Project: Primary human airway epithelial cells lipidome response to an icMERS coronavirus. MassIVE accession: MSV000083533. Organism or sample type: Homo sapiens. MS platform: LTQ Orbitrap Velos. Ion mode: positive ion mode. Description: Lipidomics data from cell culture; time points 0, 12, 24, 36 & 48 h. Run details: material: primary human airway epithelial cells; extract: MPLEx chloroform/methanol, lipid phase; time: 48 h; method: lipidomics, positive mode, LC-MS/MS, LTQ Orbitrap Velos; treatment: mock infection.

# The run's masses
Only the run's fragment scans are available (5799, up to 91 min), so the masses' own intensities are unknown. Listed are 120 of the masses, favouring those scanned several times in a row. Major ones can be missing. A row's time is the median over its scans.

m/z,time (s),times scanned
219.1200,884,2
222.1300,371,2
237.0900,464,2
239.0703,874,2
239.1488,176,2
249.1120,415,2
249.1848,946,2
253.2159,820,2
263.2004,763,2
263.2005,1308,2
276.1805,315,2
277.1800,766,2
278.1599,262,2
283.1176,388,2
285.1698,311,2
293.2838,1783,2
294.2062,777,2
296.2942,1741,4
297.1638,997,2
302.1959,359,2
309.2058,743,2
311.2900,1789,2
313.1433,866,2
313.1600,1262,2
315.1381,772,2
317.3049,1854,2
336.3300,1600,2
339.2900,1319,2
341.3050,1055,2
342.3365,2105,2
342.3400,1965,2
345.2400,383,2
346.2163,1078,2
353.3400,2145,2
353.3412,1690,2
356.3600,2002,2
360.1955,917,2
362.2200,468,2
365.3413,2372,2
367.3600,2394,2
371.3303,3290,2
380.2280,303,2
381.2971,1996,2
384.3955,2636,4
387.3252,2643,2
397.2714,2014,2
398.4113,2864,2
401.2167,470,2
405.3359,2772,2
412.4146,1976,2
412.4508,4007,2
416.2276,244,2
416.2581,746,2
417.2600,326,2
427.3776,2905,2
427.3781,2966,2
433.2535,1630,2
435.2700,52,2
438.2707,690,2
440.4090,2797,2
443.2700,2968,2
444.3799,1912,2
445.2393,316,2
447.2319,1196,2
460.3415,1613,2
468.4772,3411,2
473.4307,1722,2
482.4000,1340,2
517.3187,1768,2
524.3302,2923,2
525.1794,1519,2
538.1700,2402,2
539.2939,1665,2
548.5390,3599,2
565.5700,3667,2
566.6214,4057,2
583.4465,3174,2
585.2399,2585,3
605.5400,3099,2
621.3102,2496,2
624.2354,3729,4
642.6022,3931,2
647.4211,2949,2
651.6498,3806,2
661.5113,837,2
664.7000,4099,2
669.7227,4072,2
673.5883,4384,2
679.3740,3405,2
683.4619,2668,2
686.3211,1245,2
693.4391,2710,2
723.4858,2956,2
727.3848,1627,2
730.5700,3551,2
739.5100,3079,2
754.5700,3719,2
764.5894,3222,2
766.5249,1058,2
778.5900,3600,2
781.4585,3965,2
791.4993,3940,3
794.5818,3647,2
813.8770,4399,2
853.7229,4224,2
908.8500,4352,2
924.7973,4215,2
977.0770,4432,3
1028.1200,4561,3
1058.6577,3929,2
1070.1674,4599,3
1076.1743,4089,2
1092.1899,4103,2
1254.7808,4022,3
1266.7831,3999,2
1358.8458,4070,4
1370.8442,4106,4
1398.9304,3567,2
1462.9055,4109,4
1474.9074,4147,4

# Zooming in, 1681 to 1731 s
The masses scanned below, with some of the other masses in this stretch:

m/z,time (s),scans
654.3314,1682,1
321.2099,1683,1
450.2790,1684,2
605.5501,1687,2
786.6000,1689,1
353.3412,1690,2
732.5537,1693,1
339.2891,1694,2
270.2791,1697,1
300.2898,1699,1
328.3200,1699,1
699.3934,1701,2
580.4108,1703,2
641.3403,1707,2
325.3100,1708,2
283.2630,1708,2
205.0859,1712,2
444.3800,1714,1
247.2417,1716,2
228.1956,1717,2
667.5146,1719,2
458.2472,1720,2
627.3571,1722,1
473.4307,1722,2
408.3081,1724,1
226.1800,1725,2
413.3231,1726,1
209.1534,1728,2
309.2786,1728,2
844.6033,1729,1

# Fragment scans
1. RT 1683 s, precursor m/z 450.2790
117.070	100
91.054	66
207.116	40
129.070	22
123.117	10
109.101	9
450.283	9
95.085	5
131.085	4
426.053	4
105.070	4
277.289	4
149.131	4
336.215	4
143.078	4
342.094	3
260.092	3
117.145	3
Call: Small ions: 129.070 C10H9+, 123.117 C9H15+, 117.070 C9H9+, 109.101 C8H13+, 91.054 C7H7+. Possible markers: 91.054 (benzyl or tropylium).

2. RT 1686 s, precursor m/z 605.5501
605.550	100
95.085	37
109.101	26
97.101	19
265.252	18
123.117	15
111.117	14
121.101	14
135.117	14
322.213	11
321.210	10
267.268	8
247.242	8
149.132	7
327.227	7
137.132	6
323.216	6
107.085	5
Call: Likely formula C39H74O5 ([M+H-H2O]+, ion C39H73O4+). Class: Glycerolipids.
Annotated peaks: 605.550 C39H73O4+ precursor; 267.268 C18H35O+; 265.252 C18H33O+; 247.242 C18H31+; 149.132 C11H17+; 137.132 C10H17+; 135.117 C10H15+; 123.117 C9H15+; 121.101 C9H13+; 111.117 C8H15+; 109.101 C8H13+; 107.085 C8H11+; 97.101 C7H13+; 95.085 C7H11+

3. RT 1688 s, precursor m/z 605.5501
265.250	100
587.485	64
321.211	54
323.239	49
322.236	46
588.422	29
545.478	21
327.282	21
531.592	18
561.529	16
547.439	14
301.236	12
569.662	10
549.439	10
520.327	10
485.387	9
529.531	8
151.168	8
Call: Tentative composition C39H73O4+.

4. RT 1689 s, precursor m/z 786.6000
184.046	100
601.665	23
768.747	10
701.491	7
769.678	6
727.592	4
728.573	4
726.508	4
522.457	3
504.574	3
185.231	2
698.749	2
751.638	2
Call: Tentative composition C44H85NO8P+.

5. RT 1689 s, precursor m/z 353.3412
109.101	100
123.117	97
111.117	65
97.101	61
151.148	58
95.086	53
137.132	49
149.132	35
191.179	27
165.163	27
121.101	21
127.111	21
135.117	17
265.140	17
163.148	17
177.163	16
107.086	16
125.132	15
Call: Likely formula C23H44O2 ([M+H]+, ion C23H45O2+).
Annotated peaks: 191.179 C14H23+; 177.163 C13H21+; 165.163 C12H21+; 163.148 C12H19+; 151.148 C11H19+; 149.132 C11H17+; 137.132 C10H17+; 135.117 C10H15+; 127.111 C8H15O+; 125.132 C9H17+; 123.117 C9H15+; 121.101 C9H13+; 111.117 C8H15+; 109.101 C8H13+; 107.086 C8H11+; 97.101 C7H13+; 95.086 C7H11+

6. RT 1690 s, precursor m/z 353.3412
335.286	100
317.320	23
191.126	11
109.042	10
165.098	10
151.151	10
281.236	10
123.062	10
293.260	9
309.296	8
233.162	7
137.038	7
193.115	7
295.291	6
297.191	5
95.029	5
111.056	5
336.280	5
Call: The ion is C23H45O2+. This scan alone may not settle the call. Much of the strong signal is not assigned to this ion.

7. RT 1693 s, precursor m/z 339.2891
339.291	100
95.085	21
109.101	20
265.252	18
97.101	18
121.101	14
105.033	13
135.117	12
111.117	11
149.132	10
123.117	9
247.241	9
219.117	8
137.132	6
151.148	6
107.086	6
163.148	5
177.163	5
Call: The ion is C21H39O3+.
Annotated peaks: 339.291 C21H39O3+ precursor; 265.252 C18H33O+ loss of C3H6O2; 247.241 C18H31+ loss of C3H8O3; 177.163 C13H21+; 163.148 C12H19+; 151.148 C11H19+; 149.132 C11H17+; 137.132 C10H17+; 135.117 C10H15+; 123.117 C9H15+; 121.101 C9H13+; 111.117 C8H15+; 109.101 C8H13+; 107.086 C8H11+; 105.033 C7H5O+; 97.101 C7H13+; 95.085 C7H11+

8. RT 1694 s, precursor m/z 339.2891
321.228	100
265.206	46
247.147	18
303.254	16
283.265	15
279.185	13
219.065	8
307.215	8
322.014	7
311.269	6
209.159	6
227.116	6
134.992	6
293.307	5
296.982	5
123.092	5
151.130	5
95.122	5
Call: The ion is C21H39O3+. This scan alone may not settle the call. Much of the strong signal is not assigned to this ion.

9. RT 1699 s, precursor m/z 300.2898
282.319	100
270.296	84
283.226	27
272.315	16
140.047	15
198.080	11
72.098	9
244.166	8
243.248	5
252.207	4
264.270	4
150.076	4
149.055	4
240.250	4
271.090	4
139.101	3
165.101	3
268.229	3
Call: Tentative composition C18H38NO2+. Much of the strong signal is not assigned to this ion.

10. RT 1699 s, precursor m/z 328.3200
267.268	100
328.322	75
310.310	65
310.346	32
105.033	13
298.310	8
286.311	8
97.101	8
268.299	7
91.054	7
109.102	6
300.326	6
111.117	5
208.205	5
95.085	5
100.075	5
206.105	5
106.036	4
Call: Likely formula C20H41NO2 ([M+H]+, ion C20H42NO2+).
Possible structures for C20H41NO2 [M+H]+ (probability): NAE 18:0, CCCCCCCCCCCCCCCCCC(=O)NCCO: 0.26; none of these: 0.74
Annotated peaks: 328.322 C20H42NO2+ precursor; 310.310 C20H40NO+ loss of H2O; 300.326 C19H42NO+ loss of CO; 298.310 C19H40NO+ loss of CH2O; 286.311 C18H40NO+ loss of C2H2O; 268.299 C18H38N+ loss of C2H4O2; 267.268 C18H35O+ loss of C2H7NO; 111.117 C8H15+; 109.102 C8H13+; 100.075 C5H10NO+; 97.101 C7H13+; 95.085 C7H11+; 91.054 C7H7+

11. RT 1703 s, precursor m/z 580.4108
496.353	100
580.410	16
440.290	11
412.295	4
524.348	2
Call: Tentative composition C35H54N3O4+.
Annotated peaks: 580.410 C35H54N3O4+ precursor; 496.353 C30H46N3O3+ loss of C5H8O; 440.290 C26H38N3O3+

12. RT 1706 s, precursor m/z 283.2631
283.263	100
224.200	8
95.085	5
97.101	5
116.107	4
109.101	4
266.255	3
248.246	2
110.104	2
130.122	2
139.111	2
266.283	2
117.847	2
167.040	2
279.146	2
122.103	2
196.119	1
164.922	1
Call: Likely formula C18H34O2 ([M+H]+, ion C18H35O2+).

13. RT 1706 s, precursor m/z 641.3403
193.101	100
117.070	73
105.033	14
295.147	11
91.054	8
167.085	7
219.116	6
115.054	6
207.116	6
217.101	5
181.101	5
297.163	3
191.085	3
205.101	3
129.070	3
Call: Tentative composition C47H45O2+.
Possible structures for C47H44O2 [M+H]+ (probability): O=C(CC(CC(CC(CC(CC(=O)c1ccccc1)c1ccccc1)c1ccccc1)c1ccccc1)c1ccccc1)c1ccccc1 (in silico): 0.11; none of these: 0.89
Annotated peaks: 295.147 C23H19+; 219.116 C17H15+; 217.101 C17H13+; 207.116 C16H15+; 193.101 C15H13+; 181.101 C14H13+; 167.085 C13H11+; 117.070 C9H9+; 115.054 C9H7+; 105.033 C7H5O+; 91.054 C7H7+

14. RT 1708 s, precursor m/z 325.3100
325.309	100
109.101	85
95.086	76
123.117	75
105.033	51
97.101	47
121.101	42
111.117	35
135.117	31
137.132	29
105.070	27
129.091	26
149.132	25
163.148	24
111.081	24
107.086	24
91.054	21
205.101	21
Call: Likely formula C21H40O2 ([M+H]+, ion C21H41O2+).
Annotated peaks: 325.309 C21H41O2+ precursor; 163.148 C12H19+; 149.132 C11H17+; 137.132 C10H17+; 135.117 C10H15+; 129.091 C7H13O2+; 123.117 C9H15+; 121.101 C9H13+; 111.117 C8H15+; 111.081 C7H11O+; 109.101 C8H13+; 107.086 C8H11+; 105.070 C8H9+; 97.101 C7H13+; 95.086 C7H11+; 91.054 C7H7+

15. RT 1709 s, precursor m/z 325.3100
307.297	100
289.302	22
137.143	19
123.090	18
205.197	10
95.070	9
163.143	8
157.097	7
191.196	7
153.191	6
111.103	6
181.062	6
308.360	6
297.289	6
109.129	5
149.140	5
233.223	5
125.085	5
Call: The ion is C21H41O2+. This scan alone may not settle the call.

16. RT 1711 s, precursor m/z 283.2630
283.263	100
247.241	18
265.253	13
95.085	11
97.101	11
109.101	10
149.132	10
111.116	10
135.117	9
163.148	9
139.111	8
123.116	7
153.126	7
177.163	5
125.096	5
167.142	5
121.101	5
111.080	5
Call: Likely formula C18H34O2 ([M+H]+, ion C18H35O2+).
Annotated peaks: 283.263 C18H35O2+ precursor; 265.253 C18H33O+ loss of H2O; 247.241 C18H31+ loss of 2 H2O; 167.142 C11H19O+; 153.126 C10H17O+; 149.132 C11H17+; 139.111 C9H15O+; 135.117 C10H15+; 125.096 C8H13O+; 123.116 C9H15+; 121.101 C9H13+; 111.116 C8H15+; 111.080 C7H11O+; 109.101 C8H13+; 97.101 C7H13+; 95.085 C7H11+

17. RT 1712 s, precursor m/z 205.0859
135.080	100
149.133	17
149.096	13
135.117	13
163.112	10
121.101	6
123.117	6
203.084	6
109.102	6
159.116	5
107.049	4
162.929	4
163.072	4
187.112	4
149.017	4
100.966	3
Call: Tentative composition C12H13O3+.
Annotated peaks: 149.096 C10H13O+ loss of C2O2; 135.080 C9H11O+ loss of C3H2O2; 121.101 C9H13+ loss of C3O3; 107.049 C7H7O+ loss of C5H6O2

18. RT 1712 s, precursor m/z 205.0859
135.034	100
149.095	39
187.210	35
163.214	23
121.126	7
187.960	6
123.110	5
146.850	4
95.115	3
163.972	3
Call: The ion is C12H13O3+. This scan alone may not settle the call. Much of the strong signal is not assigned to this ion.

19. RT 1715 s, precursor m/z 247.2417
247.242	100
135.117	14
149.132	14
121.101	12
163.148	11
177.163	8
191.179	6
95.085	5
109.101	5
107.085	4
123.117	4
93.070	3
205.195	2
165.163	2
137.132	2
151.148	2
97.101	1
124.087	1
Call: The ion is C18H31+.
Annotated peaks: 247.242 C18H31+ precursor; 205.195 C15H25+ loss of C3H6; 191.179 C14H23+ loss of C4H8; 177.163 C13H21+ loss of C5H10; 165.163 C12H21+ loss of C6H10; 163.148 C12H19+ loss of C6H12; 151.148 C11H19+ loss of C7H12; 149.132 C11H17+ loss of C7H14; 137.132 C10H17+; 135.117 C10H15+; 123.117 C9H15+; 121.101 C9H13+; 109.101 C8H13+; 107.085 C8H11+; 97.101 C7H13+; 95.085 C7H11+; 93.070 C7H9+

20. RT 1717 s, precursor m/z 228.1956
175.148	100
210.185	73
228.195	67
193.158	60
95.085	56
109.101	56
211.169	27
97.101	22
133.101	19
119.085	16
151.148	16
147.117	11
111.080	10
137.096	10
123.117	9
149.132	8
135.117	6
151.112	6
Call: The ion is C13H26NO2+. Class: Fatty Acyls.
Annotated peaks: 228.195 C13H26NO2+ precursor; 211.169 C13H23O2+ loss of NH3; 210.185 C13H24NO+ loss of H2O; 193.158 C13H21O+ loss of H2O + NH3; 175.148 C13H19+ loss of 2 H2O + NH3; 151.148 C11H19+ loss of C2H7NO2; 151.112 C10H15O+; 149.132 C11H17+; 147.117 C11H15+; 135.117 C10H15+; 133.101 C10H13+; 123.117 C9H15+; 119.085 C9H11+; 111.080 C7H11O+; 109.101 C8H13+; 97.101 C7H13+; 95.085 C7H11+

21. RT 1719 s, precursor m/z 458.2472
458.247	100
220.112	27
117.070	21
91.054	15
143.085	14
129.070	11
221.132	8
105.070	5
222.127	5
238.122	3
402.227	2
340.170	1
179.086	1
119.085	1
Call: Candidate ion formulas, none certain: C33H32NO+, score 0.57; C25H36N3O3S+, score 0.30. The first would be C33H31NO as [M+H]+. Assuming C33H32NO+: peaks explained: 340.170 C24H22NO+, 238.122 C16H16NO+, 222.127 C16H16N+, 221.132 C17H17+, 220.112 C16H14N+, 179.086 C14H11+, 143.085 C11H11+, 129.070 C10H9+, 117.070 C9H9+, 105.070 C8H9+, 91.054 C7H7+.

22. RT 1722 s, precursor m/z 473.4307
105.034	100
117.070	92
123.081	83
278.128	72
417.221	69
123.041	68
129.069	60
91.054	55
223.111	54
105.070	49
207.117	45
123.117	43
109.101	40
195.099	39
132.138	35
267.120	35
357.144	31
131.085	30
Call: Small ions: 132.138 C7H18NO+, 131.085 C10H11+, 129.069 C10H9+, 123.117 C9H15+, 123.081 C8H11O+, 117.070 C9H9+, 109.101 C8H13+, 105.070 C8H9+, 91.054 C7H7+. Possible markers: 91.054 (benzyl or tropylium). Candidate ion formulas, none certain: C27H57N2O4+, score 0.09.

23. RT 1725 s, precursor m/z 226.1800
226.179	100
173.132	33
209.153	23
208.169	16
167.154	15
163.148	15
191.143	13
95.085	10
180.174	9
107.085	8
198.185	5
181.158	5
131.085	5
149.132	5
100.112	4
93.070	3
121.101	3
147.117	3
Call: The ion is C13H24NO2+.
Annotated peaks: 226.179 C13H24NO2+ precursor; 209.153 C13H21O2+ loss of NH3; 208.169 C13H22NO+ loss of H2O; 198.185 C12H24NO+ loss of CO; 191.143 C13H19O+ loss of H2O + NH3; 181.158 C12H21O+ loss of CH3NO; 180.174 C12H22N+ loss of CH2O2; 173.132 C13H17+ loss of 2 H2O + NH3; 163.148 C12H19+ loss of CH5NO2; 149.132 C11H17+ loss of C2H7NO2; 147.117 C11H15+; 131.085 C10H11+; 121.101 C9H13+; 107.085 C8H11+; 100.112 C6H14N+; 95.085 C7H11+; 93.070 C7H9+

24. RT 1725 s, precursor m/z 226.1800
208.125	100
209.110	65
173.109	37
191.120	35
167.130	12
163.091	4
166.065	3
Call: The ion is C13H24NO2+. This scan alone may not settle the call. Much of the strong signal is not assigned to this ion.

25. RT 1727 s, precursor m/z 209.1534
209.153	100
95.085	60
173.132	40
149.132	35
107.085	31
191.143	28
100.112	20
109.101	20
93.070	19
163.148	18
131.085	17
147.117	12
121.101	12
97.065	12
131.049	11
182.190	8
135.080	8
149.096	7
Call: Likely formula C13H20O2 ([M+H]+, ion C13H21O2+).
Annotated peaks: 209.153 C13H21O2+ precursor; 191.143 C13H19O+ loss of H2O; 173.132 C13H17+ loss of 2 H2O; 163.148 C12H19+ loss of CH2O2; 149.132 C11H17+ loss of C2H4O2; 149.096 C10H13O+ loss of C3H8O; 147.117 C11H15+ loss of C2H6O2; 135.080 C9H11O+ loss of C4H10O; 131.085 C10H11+; 121.101 C9H13+ loss of C4H8O2; 109.101 C8H13+; 107.085 C8H11+; 97.065 C6H9O+; 95.085 C7H11+; 93.070 C7H9+

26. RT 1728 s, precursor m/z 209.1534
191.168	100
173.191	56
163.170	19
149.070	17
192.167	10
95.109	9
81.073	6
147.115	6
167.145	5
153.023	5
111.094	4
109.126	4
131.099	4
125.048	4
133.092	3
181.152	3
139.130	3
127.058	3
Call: The ion is C13H21O2+. This scan alone may not settle the call. Much of the strong signal is not assigned to this ion.

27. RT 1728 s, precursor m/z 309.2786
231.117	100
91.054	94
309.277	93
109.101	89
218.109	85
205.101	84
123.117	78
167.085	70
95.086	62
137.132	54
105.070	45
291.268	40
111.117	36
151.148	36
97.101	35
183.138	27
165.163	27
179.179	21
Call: Tentative composition C20H37O2+.
Annotated peaks: 309.277 C20H37O2+ precursor; 291.268 C20H35O+ loss of H2O; 183.138 C11H19O2+; 179.179 C13H23+; 165.163 C12H21+; 151.148 C11H19+; 137.132 C10H17+; 123.117 C9H15+; 111.117 C8H15+; 109.101 C8H13+; 105.070 C8H9+; 97.101 C7H13+; 95.086 C7H11+; 91.054 C7H7+

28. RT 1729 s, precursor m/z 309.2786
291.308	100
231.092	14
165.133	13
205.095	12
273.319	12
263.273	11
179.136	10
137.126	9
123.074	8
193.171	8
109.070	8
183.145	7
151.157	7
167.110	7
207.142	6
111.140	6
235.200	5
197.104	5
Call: Tentative composition C20H37O2+. Much of the strong signal is not assigned to this ion.

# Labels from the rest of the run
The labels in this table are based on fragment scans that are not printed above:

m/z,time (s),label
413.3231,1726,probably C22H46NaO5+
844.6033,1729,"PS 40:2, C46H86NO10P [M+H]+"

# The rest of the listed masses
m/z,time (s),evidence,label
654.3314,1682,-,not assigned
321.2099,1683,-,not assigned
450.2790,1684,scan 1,not assigned
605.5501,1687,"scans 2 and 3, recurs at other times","probably C39H74O5 [M+H-H2O]+ (perhaps background, or a peak's tail)"
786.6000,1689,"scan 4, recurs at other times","tentatively C44H85NO8P+ (perhaps background, or a peak's tail)"
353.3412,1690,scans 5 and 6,probably C23H44O2 [M+H]+
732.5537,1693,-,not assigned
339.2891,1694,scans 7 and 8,C21H39O3+
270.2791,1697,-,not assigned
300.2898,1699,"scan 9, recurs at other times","tentatively C18H38NO2+ (the spectrum may be mixed) (perhaps background, or a peak's tail)"
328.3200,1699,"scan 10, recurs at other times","probably C20H41NO2 [M+H]+ (perhaps background, or a peak's tail)"
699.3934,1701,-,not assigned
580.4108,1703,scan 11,tentatively C35H54N3O4+
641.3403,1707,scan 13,tentatively C47H45O2+
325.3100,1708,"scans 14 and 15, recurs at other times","probably C21H40O2 [M+H]+ (perhaps background, or a peak's tail)"
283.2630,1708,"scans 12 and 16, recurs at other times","probably C18H34O2 [M+H]+ (perhaps background, or a peak's tail)"
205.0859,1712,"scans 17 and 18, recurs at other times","tentatively C12H13O3+ (perhaps background, or a peak's tail)"
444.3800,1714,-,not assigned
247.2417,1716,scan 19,C18H31+
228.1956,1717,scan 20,C13H26NO2+
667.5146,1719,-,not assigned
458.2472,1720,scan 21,not assigned
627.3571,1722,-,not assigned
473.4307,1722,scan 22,not assigned
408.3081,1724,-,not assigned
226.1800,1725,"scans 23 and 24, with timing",probably [M+NH4]+ of the molecule that gives 209.1534 (C13H20O2)
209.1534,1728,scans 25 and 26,probably C13H20O2 [M+H]+
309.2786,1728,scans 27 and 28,tentatively C20H37O2+

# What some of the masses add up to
- At 1728 s, 2 masses probably come from one molecule, C13H20O2: 209.1534 [M+H]+ and 226.1800 [M+NH4]+.